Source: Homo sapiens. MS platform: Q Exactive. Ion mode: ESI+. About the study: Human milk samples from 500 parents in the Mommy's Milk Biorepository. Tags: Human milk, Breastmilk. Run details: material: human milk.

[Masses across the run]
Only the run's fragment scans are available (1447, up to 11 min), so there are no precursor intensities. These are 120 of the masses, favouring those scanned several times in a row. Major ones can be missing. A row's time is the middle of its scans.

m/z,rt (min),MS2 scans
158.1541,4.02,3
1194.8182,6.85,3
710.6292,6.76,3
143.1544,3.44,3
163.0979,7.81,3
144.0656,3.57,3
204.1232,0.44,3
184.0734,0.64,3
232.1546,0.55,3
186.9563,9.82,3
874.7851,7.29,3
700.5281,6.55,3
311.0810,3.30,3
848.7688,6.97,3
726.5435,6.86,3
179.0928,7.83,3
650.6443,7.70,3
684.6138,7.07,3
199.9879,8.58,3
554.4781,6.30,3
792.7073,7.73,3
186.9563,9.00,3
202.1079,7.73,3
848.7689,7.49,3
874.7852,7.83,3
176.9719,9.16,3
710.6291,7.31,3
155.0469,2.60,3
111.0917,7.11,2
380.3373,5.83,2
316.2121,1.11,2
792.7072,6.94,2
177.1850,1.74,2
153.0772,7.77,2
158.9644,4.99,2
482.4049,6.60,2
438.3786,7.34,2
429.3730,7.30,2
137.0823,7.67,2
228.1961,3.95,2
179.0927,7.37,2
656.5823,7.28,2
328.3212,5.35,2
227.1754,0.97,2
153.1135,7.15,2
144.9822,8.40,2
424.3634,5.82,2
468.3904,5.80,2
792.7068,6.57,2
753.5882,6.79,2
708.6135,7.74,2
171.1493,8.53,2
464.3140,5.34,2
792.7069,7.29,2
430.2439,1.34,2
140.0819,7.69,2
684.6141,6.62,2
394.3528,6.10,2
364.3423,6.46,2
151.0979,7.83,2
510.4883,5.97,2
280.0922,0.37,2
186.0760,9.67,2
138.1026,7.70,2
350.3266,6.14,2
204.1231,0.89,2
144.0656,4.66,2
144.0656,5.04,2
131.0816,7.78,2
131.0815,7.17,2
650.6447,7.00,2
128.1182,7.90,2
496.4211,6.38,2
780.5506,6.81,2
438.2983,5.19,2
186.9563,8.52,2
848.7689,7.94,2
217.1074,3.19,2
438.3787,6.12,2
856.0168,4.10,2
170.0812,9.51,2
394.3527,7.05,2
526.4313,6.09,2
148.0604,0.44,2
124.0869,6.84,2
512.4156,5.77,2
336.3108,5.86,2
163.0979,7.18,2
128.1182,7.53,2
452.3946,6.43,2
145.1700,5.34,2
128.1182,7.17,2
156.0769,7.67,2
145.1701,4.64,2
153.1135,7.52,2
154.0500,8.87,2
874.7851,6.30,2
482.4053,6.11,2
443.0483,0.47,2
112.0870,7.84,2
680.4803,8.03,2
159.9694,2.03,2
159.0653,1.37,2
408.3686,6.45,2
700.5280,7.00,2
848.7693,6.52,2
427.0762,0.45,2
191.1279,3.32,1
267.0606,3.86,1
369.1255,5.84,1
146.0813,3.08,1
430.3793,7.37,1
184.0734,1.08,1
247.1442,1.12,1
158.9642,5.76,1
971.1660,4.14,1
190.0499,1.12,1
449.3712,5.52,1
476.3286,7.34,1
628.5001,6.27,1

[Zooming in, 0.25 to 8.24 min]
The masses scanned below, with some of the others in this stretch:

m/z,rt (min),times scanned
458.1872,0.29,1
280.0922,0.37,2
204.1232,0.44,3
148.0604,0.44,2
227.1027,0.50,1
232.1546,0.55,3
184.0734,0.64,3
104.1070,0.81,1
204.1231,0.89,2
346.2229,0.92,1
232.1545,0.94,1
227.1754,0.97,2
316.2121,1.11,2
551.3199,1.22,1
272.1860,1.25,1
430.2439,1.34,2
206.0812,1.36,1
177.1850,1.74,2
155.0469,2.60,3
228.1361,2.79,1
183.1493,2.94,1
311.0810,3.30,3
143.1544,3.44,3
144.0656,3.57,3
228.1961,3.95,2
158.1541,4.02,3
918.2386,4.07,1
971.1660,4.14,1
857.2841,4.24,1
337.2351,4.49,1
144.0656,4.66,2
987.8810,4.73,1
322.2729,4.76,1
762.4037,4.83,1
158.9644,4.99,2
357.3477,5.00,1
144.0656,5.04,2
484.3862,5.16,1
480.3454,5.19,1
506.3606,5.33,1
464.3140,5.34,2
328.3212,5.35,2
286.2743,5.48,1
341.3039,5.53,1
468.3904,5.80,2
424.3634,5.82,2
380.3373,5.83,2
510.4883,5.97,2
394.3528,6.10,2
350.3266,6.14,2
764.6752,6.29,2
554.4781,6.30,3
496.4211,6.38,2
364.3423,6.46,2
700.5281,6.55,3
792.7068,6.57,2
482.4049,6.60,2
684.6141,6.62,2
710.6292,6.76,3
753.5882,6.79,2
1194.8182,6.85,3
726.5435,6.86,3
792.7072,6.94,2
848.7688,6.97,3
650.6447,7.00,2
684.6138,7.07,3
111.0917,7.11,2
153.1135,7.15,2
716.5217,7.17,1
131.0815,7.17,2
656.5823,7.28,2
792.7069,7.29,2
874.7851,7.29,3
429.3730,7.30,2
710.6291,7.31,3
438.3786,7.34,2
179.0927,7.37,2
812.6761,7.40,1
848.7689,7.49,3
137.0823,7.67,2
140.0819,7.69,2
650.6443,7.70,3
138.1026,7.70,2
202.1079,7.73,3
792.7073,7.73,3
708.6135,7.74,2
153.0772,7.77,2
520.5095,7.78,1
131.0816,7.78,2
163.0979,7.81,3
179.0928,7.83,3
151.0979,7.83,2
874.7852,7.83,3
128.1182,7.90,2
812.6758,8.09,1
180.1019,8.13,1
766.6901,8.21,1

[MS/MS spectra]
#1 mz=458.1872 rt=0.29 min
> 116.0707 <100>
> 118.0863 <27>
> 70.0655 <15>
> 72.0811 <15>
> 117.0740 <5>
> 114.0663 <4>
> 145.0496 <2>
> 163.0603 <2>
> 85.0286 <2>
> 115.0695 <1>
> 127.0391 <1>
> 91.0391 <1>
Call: Precursor ion composition C17H32NO13+; no structure assigned.

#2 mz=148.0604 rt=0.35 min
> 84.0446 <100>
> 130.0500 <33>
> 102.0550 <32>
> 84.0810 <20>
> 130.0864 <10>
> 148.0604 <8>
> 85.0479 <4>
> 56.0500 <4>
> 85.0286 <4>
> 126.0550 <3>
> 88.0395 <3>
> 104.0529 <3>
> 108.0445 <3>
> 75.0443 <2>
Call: The ion is C5H10NO4+.
Annotated peaks: 148.0604 C5H10NO4+ precursor; 130.0500 C5H8NO3+ (H2O lost); 102.0550 C4H8NO2+ (CH2O2 lost); 84.0446 C4H6NO+ (CH2O2 + H2O lost); 56.0500 C3H6N+ (C2H4O4 lost)

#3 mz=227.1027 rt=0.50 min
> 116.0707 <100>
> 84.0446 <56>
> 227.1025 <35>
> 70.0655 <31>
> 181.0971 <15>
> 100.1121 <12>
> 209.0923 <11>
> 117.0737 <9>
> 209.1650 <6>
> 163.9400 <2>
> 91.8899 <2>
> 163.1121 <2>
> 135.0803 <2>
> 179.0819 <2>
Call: [M+H]+ of PyroGlu-Pro (C10H14N2O4); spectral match. O=C1CCC(C(=O)N2CCCC2C(=O)O)N1.
Annotated peaks: 227.1025 C10H15N2O4+ precursor; 209.0923 C10H13N2O3+ (H2O lost); 181.0971 C9H13N2O2+ (CH2O2 lost); 116.0707 C5H10NO2+ (C5H5NO2 lost); 84.0446 C4H6NO+ (piece *C1CCC(=O)N1); 70.0655 C4H8N+ pyrrolinium (proline/pyrrolidine immonium)

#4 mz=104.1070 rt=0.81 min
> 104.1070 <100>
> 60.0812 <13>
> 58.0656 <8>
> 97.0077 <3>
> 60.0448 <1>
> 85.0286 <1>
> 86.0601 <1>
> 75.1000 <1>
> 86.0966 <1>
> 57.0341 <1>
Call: Choline, C[N+](C)(C)CCO; C5H14NO, [M]+. No standard was run.
Annotated peaks: 104.1070 C5H14NO+ precursor; 86.0966 C5H12N+ (H2O lost); 60.0812 C3H10N+ protonated trimethylamine; 60.0448 C2H6NO+ (C3H8 lost); 58.0656 C3H8N+ dimethyliminium
Possible structures for C5H14NO [M]+ (probability): Choline, C[N+](C)(C)CCO (96%); not listed (4%)

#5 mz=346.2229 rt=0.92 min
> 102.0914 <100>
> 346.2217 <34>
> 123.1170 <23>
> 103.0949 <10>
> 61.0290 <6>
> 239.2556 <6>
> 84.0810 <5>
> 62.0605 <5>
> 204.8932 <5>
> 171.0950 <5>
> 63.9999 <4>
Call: C17H32NO6+; most likely C17H31NO6 as [M+H]+. No structure assigned.
Annotated peaks: 346.2217 C17H32NO6+ precursor; 123.1170 C9H15+; 102.0914 C5H12NO+; 84.0810 C5H10N+; 62.0605 C2H8NO+; 61.0290 C2H5O2+
Possible structures for C17H31NO6 [M+H]+ (probability): CC1(C)CC(OC(=O)CCC(=O)OCCO)CC(C)(C)N1CCO (in silico) (16%); CC1(C)CC(OCCOC(=O)CCC(=O)O)CC(C)(C)N1CCO (in silico) (5%); not listed (79%)

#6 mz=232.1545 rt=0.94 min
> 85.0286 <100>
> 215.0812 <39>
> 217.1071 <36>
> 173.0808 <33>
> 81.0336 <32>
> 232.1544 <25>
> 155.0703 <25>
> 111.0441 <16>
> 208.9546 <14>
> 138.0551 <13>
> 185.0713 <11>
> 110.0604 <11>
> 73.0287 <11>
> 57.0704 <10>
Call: [M+H]+ of CAR 4:0, C11H21NO4 (rule-based lipid annotation).
Annotated peaks: 232.1544 C11H22NO4+ precursor; 173.0808 C8H13O4+ (C3H9N lost); 155.0703 C8H11O3+; 111.0441 C6H7O2+; 110.0604 C6H8NO+; 85.0286 C4H5O2+ (C7H17NO2 lost); 81.0336 C5H5O+; 73.0287 C3H5O2+ (C8H17NO2 lost); 57.0704 C4H9+ (C7H13NO4 lost)

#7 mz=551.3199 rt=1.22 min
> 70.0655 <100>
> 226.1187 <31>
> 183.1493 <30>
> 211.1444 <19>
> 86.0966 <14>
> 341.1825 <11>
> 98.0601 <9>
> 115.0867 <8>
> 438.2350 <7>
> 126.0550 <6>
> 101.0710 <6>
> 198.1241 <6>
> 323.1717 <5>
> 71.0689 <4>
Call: C26H43N6O7+; most likely C26H42N6O7 as [M+H]+. No structure assigned.
Annotated peaks: 438.2350 C20H32N5O6+ (C6H11NO lost); 341.1825 C15H25N4O5+; 323.1717 C15H23N4O4+; 226.1187 C10H16N3O3+; 211.1444 C11H19N2O2+; 198.1241 C9H16N3O2+; 183.1493 C10H19N2O+; 126.0550 C6H8NO2+; 115.0867 C5H11N2O+; 101.0710 C4H9N2O+; 98.0601 C5H8NO+; 86.0966 C5H12N+; 70.0655 C4H8N+

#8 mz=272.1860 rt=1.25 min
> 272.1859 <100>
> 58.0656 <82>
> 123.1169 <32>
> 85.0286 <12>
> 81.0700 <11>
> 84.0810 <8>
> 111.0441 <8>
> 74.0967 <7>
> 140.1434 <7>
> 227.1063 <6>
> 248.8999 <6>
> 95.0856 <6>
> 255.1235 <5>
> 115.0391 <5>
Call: Tentatively CC1(C)CC(OC(=O)CCCC(=O)O)CC(C)(C)N1 or a related isomer (C14H25NO4, [M+H]+).
Annotated peaks: 272.1859 C14H26NO4+ precursor; 140.1434 C9H18N+ (C5H8O4 lost); 123.1169 C9H15+ (C5H11NO4 lost); 115.0391 C5H7O3+ (C9H19NO lost); 111.0441 C6H7O2+ (C8H19NO2 lost); 95.0856 C7H11+ (C7H15NO4 lost); 85.0286 C4H5O2+ (C10H21NO2 lost); 84.0810 C5H10N+ (C9H16O4 lost); 81.0700 C6H9+ (C8H17NO4 lost); 74.0967 C4H12N+ (C10H14O4 lost); 58.0656 C3H8N+
Possible structures for C14H25NO4 [M+H]+ (probability): CC1(C)CC(OC(=O)CCCC(=O)O)CC(C)(C)N1 (44%); COC(=O)CCC(=O)OC1CC(C)(C)NC(C)(C)C1 (12%); CC(CC(=O)OC1CC(C)(C)NC(C)(C)C1)C(=O)O (10%); not listed (34%)

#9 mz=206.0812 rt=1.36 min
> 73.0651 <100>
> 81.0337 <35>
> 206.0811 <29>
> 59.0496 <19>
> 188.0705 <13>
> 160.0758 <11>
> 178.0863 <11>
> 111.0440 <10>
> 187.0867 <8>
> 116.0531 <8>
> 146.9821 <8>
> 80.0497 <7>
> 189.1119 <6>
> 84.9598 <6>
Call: The ion is C11H12NO3+.

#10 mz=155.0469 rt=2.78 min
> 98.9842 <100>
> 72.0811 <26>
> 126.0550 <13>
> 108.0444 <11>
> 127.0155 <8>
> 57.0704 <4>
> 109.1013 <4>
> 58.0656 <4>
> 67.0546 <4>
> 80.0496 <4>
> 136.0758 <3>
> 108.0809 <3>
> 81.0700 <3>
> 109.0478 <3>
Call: The ion is C4H12O4P+. Possibly formed in the source.
Annotated peaks: 127.0155 C2H8O4P+ (C2H4 lost); 98.9842 H4O4P+ (C4H8 lost)

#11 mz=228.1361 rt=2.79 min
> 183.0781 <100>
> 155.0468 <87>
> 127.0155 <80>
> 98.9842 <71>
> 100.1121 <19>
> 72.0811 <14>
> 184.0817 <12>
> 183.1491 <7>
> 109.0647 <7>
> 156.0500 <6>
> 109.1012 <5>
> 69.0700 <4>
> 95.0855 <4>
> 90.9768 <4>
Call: C8H23NO4P+; most likely C8H19O4P as [M+NH4]+. No structure assigned. Likely class: Organic phosphoric acids and derivatives.
Annotated peaks: 183.0781 C6H16O4P+ (C2H7N lost); 155.0468 C4H12O4P+ (C4H11N lost); 127.0155 C2H8O4P+ (C6H15N lost); 109.1012 C8H13+; 109.0647 C7H9O+; 98.9842 H4O4P+ (C8H19N lost); 69.0700 C5H9+
Possible structures for C8H19O4P [M+NH4]+ (probability): butyl diethyl phosphate, CCCCOP(=O)(OCC)OCC (40%); diethyl 2-methylpropyl phosphate, CCOP(=O)(OCC)OCC(C)C (3%); not listed (57%)

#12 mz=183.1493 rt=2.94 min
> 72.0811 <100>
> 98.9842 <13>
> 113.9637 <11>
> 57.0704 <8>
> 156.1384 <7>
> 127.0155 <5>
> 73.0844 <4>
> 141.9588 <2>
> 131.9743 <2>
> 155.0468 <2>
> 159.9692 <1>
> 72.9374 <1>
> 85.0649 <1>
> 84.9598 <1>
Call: C10H19N2O+; most likely C10H18N2O as [M+H]+. No structure assigned.
Annotated peaks: 156.1384 C9H18NO+ (HCN lost); 72.0811 C4H10N+ (C6H9NO lost); 57.0704 C4H9+ (C6H10N2O lost)

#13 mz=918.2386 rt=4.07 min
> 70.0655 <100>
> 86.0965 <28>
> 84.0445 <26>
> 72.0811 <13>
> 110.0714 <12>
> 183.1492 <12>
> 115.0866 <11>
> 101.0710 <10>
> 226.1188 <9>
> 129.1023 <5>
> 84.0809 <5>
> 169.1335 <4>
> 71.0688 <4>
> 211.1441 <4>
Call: Fragments with one fitting formula: 129.1023 C6H13N2O+, 115.0866 C5H11N2O+, 110.0714 C5H8N3+, 101.0710 C4H9N2O+, 86.0965 C5H12N+, 84.0809 C5H10N+, 84.0445 C4H6NO+, 72.0811 C4H10N+, 70.0655 C4H8N+.

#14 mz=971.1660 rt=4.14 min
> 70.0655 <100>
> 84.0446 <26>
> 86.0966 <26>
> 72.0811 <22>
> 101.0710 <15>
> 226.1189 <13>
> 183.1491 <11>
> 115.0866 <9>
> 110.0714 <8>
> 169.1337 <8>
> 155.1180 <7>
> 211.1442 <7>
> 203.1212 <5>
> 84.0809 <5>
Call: Fragments with one fitting formula: 169.1337 C9H17N2O+, 155.1180 C8H15N2O+, 115.0866 C5H11N2O+, 110.0714 C5H8N3+, 101.0710 C4H9N2O+, 86.0966 C5H12N+, 84.0446 C4H6NO+, 72.0811 C4H10N+, 70.0655 C4H8N+.

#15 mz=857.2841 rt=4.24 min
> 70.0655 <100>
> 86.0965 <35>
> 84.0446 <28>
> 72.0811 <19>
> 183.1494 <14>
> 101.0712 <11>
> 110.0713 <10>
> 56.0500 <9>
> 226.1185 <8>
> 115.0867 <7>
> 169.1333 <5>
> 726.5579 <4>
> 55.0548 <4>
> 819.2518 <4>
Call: Fragments with one fitting formula: 115.0867 C5H11N2O+, 110.0713 C5H8N3+, 101.0712 C4H9N2O+, 86.0965 C5H12N+, 84.0446 C4H6NO+, 72.0811 C4H10N+, 70.0655 C4H8N+, 56.0500 C3H6N+.

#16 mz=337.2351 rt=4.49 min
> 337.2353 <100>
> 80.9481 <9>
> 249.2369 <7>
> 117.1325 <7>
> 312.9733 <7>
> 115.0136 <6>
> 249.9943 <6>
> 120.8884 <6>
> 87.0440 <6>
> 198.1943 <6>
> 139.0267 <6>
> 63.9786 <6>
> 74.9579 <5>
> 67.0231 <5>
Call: Best ion formula, uncertain: C18H34NaO4+. This scan alone may not settle the call.

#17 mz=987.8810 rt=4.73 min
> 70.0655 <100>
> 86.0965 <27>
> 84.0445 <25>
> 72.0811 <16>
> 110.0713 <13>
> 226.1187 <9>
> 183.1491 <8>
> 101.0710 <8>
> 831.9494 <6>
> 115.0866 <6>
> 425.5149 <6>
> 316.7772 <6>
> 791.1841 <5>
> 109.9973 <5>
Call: Fragments with one fitting formula: 115.0866 C5H11N2O+, 110.0713 C5H8N3+, 101.0710 C4H9N2O+, 86.0965 C5H12N+, 84.0445 C4H6NO+, 72.0811 C4H10N+, 70.0655 C4H8N+.

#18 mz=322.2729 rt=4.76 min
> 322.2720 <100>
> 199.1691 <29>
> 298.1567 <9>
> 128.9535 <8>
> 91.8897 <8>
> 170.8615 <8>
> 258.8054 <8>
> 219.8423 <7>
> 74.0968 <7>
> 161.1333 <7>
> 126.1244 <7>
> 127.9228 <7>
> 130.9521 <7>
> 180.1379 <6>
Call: Best ion formula, uncertain: C18H37NNaO2+. This ion alone may not settle the call.

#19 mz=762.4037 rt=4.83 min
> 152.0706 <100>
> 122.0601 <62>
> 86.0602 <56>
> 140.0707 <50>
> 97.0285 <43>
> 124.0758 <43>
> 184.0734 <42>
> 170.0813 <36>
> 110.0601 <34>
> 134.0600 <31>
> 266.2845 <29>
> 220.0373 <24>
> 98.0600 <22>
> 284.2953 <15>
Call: Fragments with one fitting formula: 170.0813 C8H12NO3+, 152.0706 C8H10NO2+, 140.0707 C7H10NO2+, 124.0758 C7H10NO+, 122.0601 C7H8NO+, 110.0601 C6H8NO+, 98.0600 C5H8NO+, 97.0285 C5H5O2+, 86.0602 C4H8NO+.

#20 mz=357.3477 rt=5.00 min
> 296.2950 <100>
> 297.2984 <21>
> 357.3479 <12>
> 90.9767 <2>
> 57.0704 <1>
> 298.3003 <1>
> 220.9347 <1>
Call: Tentatively 3-(hexadecanoylamino)-N,N-dimethylpropan-1-amine oxide, CCCCCCCCCCCCCCCC(=O)NCCC[N+](C)(C)[O-] or a related isomer (C21H44N2O2, [M+H]+). Likely class: Fatty Acyls.
Annotated peaks: 357.3479 C21H45N2O2+ precursor; 296.2950 C19H38NO+ (C2H7NO lost)

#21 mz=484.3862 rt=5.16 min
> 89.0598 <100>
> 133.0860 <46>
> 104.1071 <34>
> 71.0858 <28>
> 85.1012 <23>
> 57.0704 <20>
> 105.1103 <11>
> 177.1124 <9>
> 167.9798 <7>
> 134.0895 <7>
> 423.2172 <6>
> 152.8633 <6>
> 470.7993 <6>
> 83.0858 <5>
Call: The ion is C24H54NO8+.
Annotated peaks: 177.1124 C8H17O4+; 133.0860 C6H13O3+; 89.0598 C4H9O2+; 85.1012 C6H13+; 83.0858 C6H11+; 71.0858 C5H11+; 57.0704 C4H9+

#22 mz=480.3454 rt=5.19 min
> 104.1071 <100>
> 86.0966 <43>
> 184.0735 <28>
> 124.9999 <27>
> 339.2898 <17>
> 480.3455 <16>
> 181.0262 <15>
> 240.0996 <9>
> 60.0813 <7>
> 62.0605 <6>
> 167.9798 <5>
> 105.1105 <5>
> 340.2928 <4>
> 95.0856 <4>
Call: The ion is C24H51NO6P+.
Annotated peaks: 480.3455 C24H51NO6P+ precursor; 339.2898 C21H39O3+; 240.0996 C8H19NO5P+; 184.0735 C5H15NO4P+; 181.0262 C5H10O5P+; 124.9999 C2H6O4P+; 104.1071 C5H14NO+; 95.0856 C7H11+; 86.0966 C5H12N+; 62.0605 C2H8NO+; 60.0813 C3H10N+

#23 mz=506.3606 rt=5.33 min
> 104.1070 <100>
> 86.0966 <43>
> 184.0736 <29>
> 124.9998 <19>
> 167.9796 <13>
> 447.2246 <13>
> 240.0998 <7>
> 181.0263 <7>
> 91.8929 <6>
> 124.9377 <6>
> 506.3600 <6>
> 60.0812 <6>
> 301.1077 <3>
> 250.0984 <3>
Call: Probably LPC O-18:2, C26H52NO6P, as [M+H]+.
Annotated peaks: 506.3600 C26H53NO6P+ precursor; 240.0998 C8H19NO5P+; 184.0736 C5H15NO4P+; 181.0263 C5H10O5P+; 124.9998 C2H6O4P+; 104.1070 C5H14NO+; 86.0966 C5H12N+; 60.0812 C3H10N+

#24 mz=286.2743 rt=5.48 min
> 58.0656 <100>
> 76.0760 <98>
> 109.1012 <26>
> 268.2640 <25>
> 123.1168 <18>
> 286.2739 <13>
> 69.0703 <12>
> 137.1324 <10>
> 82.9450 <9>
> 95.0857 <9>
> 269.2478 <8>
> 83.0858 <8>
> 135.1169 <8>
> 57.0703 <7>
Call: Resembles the [M+H]+ spectrum of Lauric isopropanolamide (CCCCCCCCCCCC(=O)NCC(C)O, m/z 258.2428); the precursor differs by +C2H4. Formula C17H35NO2, [M+H]+. Most simply C2H4 more (chain two carbons longer, or two methyls), position undetermined. The scaffold is a hypothesis.
Annotated peaks: 286.2739 C17H36NO2+ precursor; 269.2478 C17H33O2+ (NH3 lost); 268.2640 C17H34NO+ (H2O lost); 137.1324 C10H17+; 123.1168 C9H15+; 109.1012 C8H13+; 95.0857 C7H11+; 83.0858 C6H11+; 76.0760 C3H10NO+; 69.0703 C5H9+; 58.0656 C3H8N+; 57.0703 C4H9+

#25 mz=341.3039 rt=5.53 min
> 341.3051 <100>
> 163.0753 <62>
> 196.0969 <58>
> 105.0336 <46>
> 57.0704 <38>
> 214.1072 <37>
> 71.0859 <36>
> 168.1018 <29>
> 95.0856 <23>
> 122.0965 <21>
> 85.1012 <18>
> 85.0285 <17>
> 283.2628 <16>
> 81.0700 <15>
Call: Best ion formula, uncertain: C21H41O3+. This scan alone may not settle the call.

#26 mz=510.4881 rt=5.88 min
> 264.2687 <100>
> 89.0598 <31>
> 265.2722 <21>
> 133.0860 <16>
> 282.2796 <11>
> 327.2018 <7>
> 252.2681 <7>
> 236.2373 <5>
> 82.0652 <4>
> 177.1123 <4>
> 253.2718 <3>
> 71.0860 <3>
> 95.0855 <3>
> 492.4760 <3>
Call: Level 3: Cer 18:1;O2/14:0 | C32H63NO3 | [M+H]+.
Annotated peaks: 282.2796 C18H36NO+; 264.2687 C18H34N+; 252.2681 C17H34N+; 236.2373 C16H30N+; 82.0652 C5H8N+

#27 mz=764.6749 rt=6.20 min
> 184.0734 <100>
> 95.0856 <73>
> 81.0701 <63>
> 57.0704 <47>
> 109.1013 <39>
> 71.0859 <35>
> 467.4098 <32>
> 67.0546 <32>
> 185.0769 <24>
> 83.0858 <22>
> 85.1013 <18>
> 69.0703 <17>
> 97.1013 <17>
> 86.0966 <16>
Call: Formula only (level 4): ion C47H90NO6+; adduct uncertain.
Annotated peaks: 467.4098 C29H55O4+; 109.1013 C8H13+; 97.1013 C7H13+; 95.0856 C7H11+; 86.0966 C5H12N+; 85.1013 C6H13+; 83.0858 C6H11+; 81.0701 C6H9+; 71.0859 C5H11+; 69.0703 C5H9+; 67.0546 C5H7+; 57.0704 C4H9+

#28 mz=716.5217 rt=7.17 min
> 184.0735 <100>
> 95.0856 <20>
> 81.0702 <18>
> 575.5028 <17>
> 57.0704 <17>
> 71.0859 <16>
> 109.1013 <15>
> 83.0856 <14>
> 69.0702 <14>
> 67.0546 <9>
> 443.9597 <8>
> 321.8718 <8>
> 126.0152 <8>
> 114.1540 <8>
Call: Best ion formula, uncertain: C39H75NO8P+.
Annotated peaks: 575.5028 C37H67O4+ (C2H8NO4P lost); 184.0735 C5H15NO4P+; 109.1013 C8H13+; 95.0856 C7H11+; 83.0856 C6H11+; 81.0702 C6H9+; 71.0859 C5H11+; 69.0702 C5H9+; 67.0546 C5H7+; 57.0704 C4H9+

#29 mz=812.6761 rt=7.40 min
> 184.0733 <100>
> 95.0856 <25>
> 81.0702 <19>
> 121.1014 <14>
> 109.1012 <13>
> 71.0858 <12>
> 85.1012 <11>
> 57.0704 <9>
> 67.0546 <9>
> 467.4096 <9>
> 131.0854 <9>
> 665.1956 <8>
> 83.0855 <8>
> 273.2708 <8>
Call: Fragments with one fitting formula: 131.0854 C10H11+, 121.1014 C9H13+, 109.1012 C8H13+, 95.0856 C7H11+, 85.1012 C6H13+, 83.0855 C6H11+, 81.0702 C6H9+, 71.0858 C5H11+, 67.0546 C5H7+, 57.0704 C4H9+.

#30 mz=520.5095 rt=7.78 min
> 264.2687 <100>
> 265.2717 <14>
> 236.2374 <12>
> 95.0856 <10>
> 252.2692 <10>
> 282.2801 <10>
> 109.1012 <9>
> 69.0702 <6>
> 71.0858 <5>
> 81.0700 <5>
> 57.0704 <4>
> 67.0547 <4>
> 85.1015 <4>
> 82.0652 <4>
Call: The fragments point to ceramide: Cer 18:1;O2/16:0, C34H67NO3, [M+H-H2O]+. Double-bond positions are not determined.
Annotated peaks: 282.2801 C18H36NO+; 264.2687 C18H34N+; 252.2692 C17H34N+; 236.2374 C16H30N+; 109.1012 C8H13+; 95.0856 C7H11+; 81.0700 C6H9+; 71.0858 C5H11+; 69.0702 C5H9+

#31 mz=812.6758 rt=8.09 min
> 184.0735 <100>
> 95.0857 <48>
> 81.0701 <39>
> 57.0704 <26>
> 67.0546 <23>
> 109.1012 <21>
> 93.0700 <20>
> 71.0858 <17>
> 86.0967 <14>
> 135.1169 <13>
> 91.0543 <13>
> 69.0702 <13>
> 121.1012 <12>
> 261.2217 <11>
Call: Fragments with one fitting formula: 135.1169 C10H15+, 121.1012 C9H13+, 109.1012 C8H13+, 95.0857 C7H11+, 93.0700 C7H9+, 91.0543 C7H7+, 86.0967 C5H12N+, 81.0701 C6H9+, 71.0858 C5H11+, 69.0702 C5H9+, 67.0546 C5H7+, 57.0704 C4H9+.

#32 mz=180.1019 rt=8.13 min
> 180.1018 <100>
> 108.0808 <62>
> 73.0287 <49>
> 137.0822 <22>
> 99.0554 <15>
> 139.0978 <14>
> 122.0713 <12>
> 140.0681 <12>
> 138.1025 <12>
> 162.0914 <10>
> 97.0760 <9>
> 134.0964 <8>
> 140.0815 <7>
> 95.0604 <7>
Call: The ion is C10H14NO2+.
Annotated peaks: 180.1018 C10H14NO2+ precursor; 162.0914 C10H12NO+ (H2O lost); 134.0964 C9H12N+ (CH2O2 lost); 108.0808 C7H10N+ (C3H4O2 lost); 73.0287 C3H5O2+ (C7H9N lost)

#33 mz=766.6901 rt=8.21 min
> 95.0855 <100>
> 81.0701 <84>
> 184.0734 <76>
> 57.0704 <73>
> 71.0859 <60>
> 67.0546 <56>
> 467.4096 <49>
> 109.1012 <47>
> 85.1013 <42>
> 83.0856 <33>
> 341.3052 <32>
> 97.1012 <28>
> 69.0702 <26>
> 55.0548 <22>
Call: Fragments with one fitting formula: 109.1012 C8H13+, 97.1012 C7H13+, 95.0855 C7H11+, 85.1013 C6H13+, 83.0856 C6H11+, 81.0701 C6H9+, 71.0859 C5H11+, 69.0702 C5H9+, 67.0546 C5H7+, 57.0704 C4H9+, 55.0548 C4H7+.

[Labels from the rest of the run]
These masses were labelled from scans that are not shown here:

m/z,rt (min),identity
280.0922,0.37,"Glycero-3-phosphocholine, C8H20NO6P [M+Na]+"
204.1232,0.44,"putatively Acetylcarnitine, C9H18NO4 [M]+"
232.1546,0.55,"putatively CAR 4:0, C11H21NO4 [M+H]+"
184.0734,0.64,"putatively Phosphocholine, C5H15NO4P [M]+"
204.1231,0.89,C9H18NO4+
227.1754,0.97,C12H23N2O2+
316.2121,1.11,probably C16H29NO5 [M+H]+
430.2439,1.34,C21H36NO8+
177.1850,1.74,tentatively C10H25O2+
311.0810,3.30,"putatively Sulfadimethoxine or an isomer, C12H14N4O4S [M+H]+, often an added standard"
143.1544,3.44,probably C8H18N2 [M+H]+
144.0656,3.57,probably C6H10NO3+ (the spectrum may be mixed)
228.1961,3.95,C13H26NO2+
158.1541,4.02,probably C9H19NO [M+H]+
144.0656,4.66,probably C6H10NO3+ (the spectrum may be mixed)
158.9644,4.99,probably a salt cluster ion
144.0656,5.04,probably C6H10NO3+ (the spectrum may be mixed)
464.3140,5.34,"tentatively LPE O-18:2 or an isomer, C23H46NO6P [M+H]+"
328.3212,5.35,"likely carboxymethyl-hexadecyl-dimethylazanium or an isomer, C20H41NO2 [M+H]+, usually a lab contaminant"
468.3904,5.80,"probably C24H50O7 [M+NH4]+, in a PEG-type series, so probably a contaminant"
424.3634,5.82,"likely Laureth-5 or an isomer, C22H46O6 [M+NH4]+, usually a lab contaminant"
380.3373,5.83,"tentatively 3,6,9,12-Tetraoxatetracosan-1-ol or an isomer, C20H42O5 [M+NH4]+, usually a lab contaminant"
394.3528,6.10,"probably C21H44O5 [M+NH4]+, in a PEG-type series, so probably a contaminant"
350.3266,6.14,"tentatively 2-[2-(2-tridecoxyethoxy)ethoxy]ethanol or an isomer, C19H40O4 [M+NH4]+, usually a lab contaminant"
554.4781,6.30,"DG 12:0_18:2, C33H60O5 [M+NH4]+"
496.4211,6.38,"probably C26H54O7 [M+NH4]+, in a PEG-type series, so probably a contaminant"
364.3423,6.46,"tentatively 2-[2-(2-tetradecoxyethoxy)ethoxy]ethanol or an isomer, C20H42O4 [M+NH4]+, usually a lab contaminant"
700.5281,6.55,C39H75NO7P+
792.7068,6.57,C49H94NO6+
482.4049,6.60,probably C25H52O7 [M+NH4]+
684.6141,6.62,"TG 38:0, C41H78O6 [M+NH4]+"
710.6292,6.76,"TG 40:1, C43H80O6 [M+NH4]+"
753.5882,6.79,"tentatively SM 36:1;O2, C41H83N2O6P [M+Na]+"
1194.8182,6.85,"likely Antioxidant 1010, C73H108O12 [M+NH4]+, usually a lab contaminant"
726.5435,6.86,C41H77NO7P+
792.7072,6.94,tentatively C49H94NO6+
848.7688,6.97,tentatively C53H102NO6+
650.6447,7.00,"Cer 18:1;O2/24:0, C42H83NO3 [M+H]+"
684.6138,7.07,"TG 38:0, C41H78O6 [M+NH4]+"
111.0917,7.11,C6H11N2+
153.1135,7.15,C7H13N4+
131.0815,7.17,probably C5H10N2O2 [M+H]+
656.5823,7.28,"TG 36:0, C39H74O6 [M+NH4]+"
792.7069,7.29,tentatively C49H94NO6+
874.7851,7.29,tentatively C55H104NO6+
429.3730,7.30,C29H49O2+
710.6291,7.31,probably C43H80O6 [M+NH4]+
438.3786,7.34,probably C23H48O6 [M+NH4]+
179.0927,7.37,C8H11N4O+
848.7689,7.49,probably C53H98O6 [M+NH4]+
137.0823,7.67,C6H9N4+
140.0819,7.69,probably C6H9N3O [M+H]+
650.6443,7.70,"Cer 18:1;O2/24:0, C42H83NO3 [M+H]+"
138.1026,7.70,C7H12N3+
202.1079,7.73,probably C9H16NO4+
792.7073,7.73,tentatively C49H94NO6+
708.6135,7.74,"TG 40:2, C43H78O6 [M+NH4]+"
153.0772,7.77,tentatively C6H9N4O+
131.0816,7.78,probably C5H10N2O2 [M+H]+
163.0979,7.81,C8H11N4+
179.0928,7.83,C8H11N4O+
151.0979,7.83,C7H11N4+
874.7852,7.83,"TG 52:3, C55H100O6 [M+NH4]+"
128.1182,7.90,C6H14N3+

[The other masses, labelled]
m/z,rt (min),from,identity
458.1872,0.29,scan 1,C17H32NO13+
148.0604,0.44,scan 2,C5H10NO4+
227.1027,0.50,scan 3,"putatively PyroGlu-Pro, C10H14N2O4 [M+H]+"
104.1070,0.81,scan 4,"Choline, C5H14NO [M]+"
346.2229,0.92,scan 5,probably C17H31NO6 [M+H]+
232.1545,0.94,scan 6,"CAR 4:0, C11H21NO4 [M+H]+"
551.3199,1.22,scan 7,probably C26H42N6O7 [M+H]+
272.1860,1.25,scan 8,"tentatively CC1(C)CC(OC(=O)CCCC(=O)O)CC(C)(C)N1 or an isomer, C14H25NO4 [M+H]+"
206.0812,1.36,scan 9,probably C11H12NO3+
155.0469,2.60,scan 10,probably C4H12O4P+
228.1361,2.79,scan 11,probably C8H19O4P [M+NH4]+
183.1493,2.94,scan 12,probably C10H18N2O [M+H]+
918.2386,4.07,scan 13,unknown
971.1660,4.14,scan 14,unknown
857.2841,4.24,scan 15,unknown
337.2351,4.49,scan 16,tentatively C18H34NaO4+
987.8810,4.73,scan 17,unknown
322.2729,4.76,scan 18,tentatively C18H37NNaO2+
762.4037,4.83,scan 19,unknown
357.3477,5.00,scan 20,"tentatively 3-(hexadecanoylamino)-N,N-dimethylpropan-1-amine oxide or an isomer, C21H44N2O2 [M+H]+, usually a lab contaminant"
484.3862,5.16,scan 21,C24H54NO8+
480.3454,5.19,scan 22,C24H51NO6P+
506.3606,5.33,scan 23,"likely LPC O-18:2, C26H52NO6P [M+H]+"
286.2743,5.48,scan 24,probably C17H35NO2 [M+H]+
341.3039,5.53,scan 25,tentatively C21H41O3+
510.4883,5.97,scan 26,"Cer 18:1;O2/14:0, C32H63NO3 [M+H]+"
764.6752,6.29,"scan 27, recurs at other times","C47H90NO6+ (perhaps background, or a peak's tail)"
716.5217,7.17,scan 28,tentatively C39H75NO8P+
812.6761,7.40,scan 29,unknown
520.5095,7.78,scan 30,"Cer 18:1;O2/16:0, C34H67NO3 [M+H-H2O]+"
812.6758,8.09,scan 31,unknown
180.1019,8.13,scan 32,C10H14NO2+
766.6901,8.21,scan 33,unknown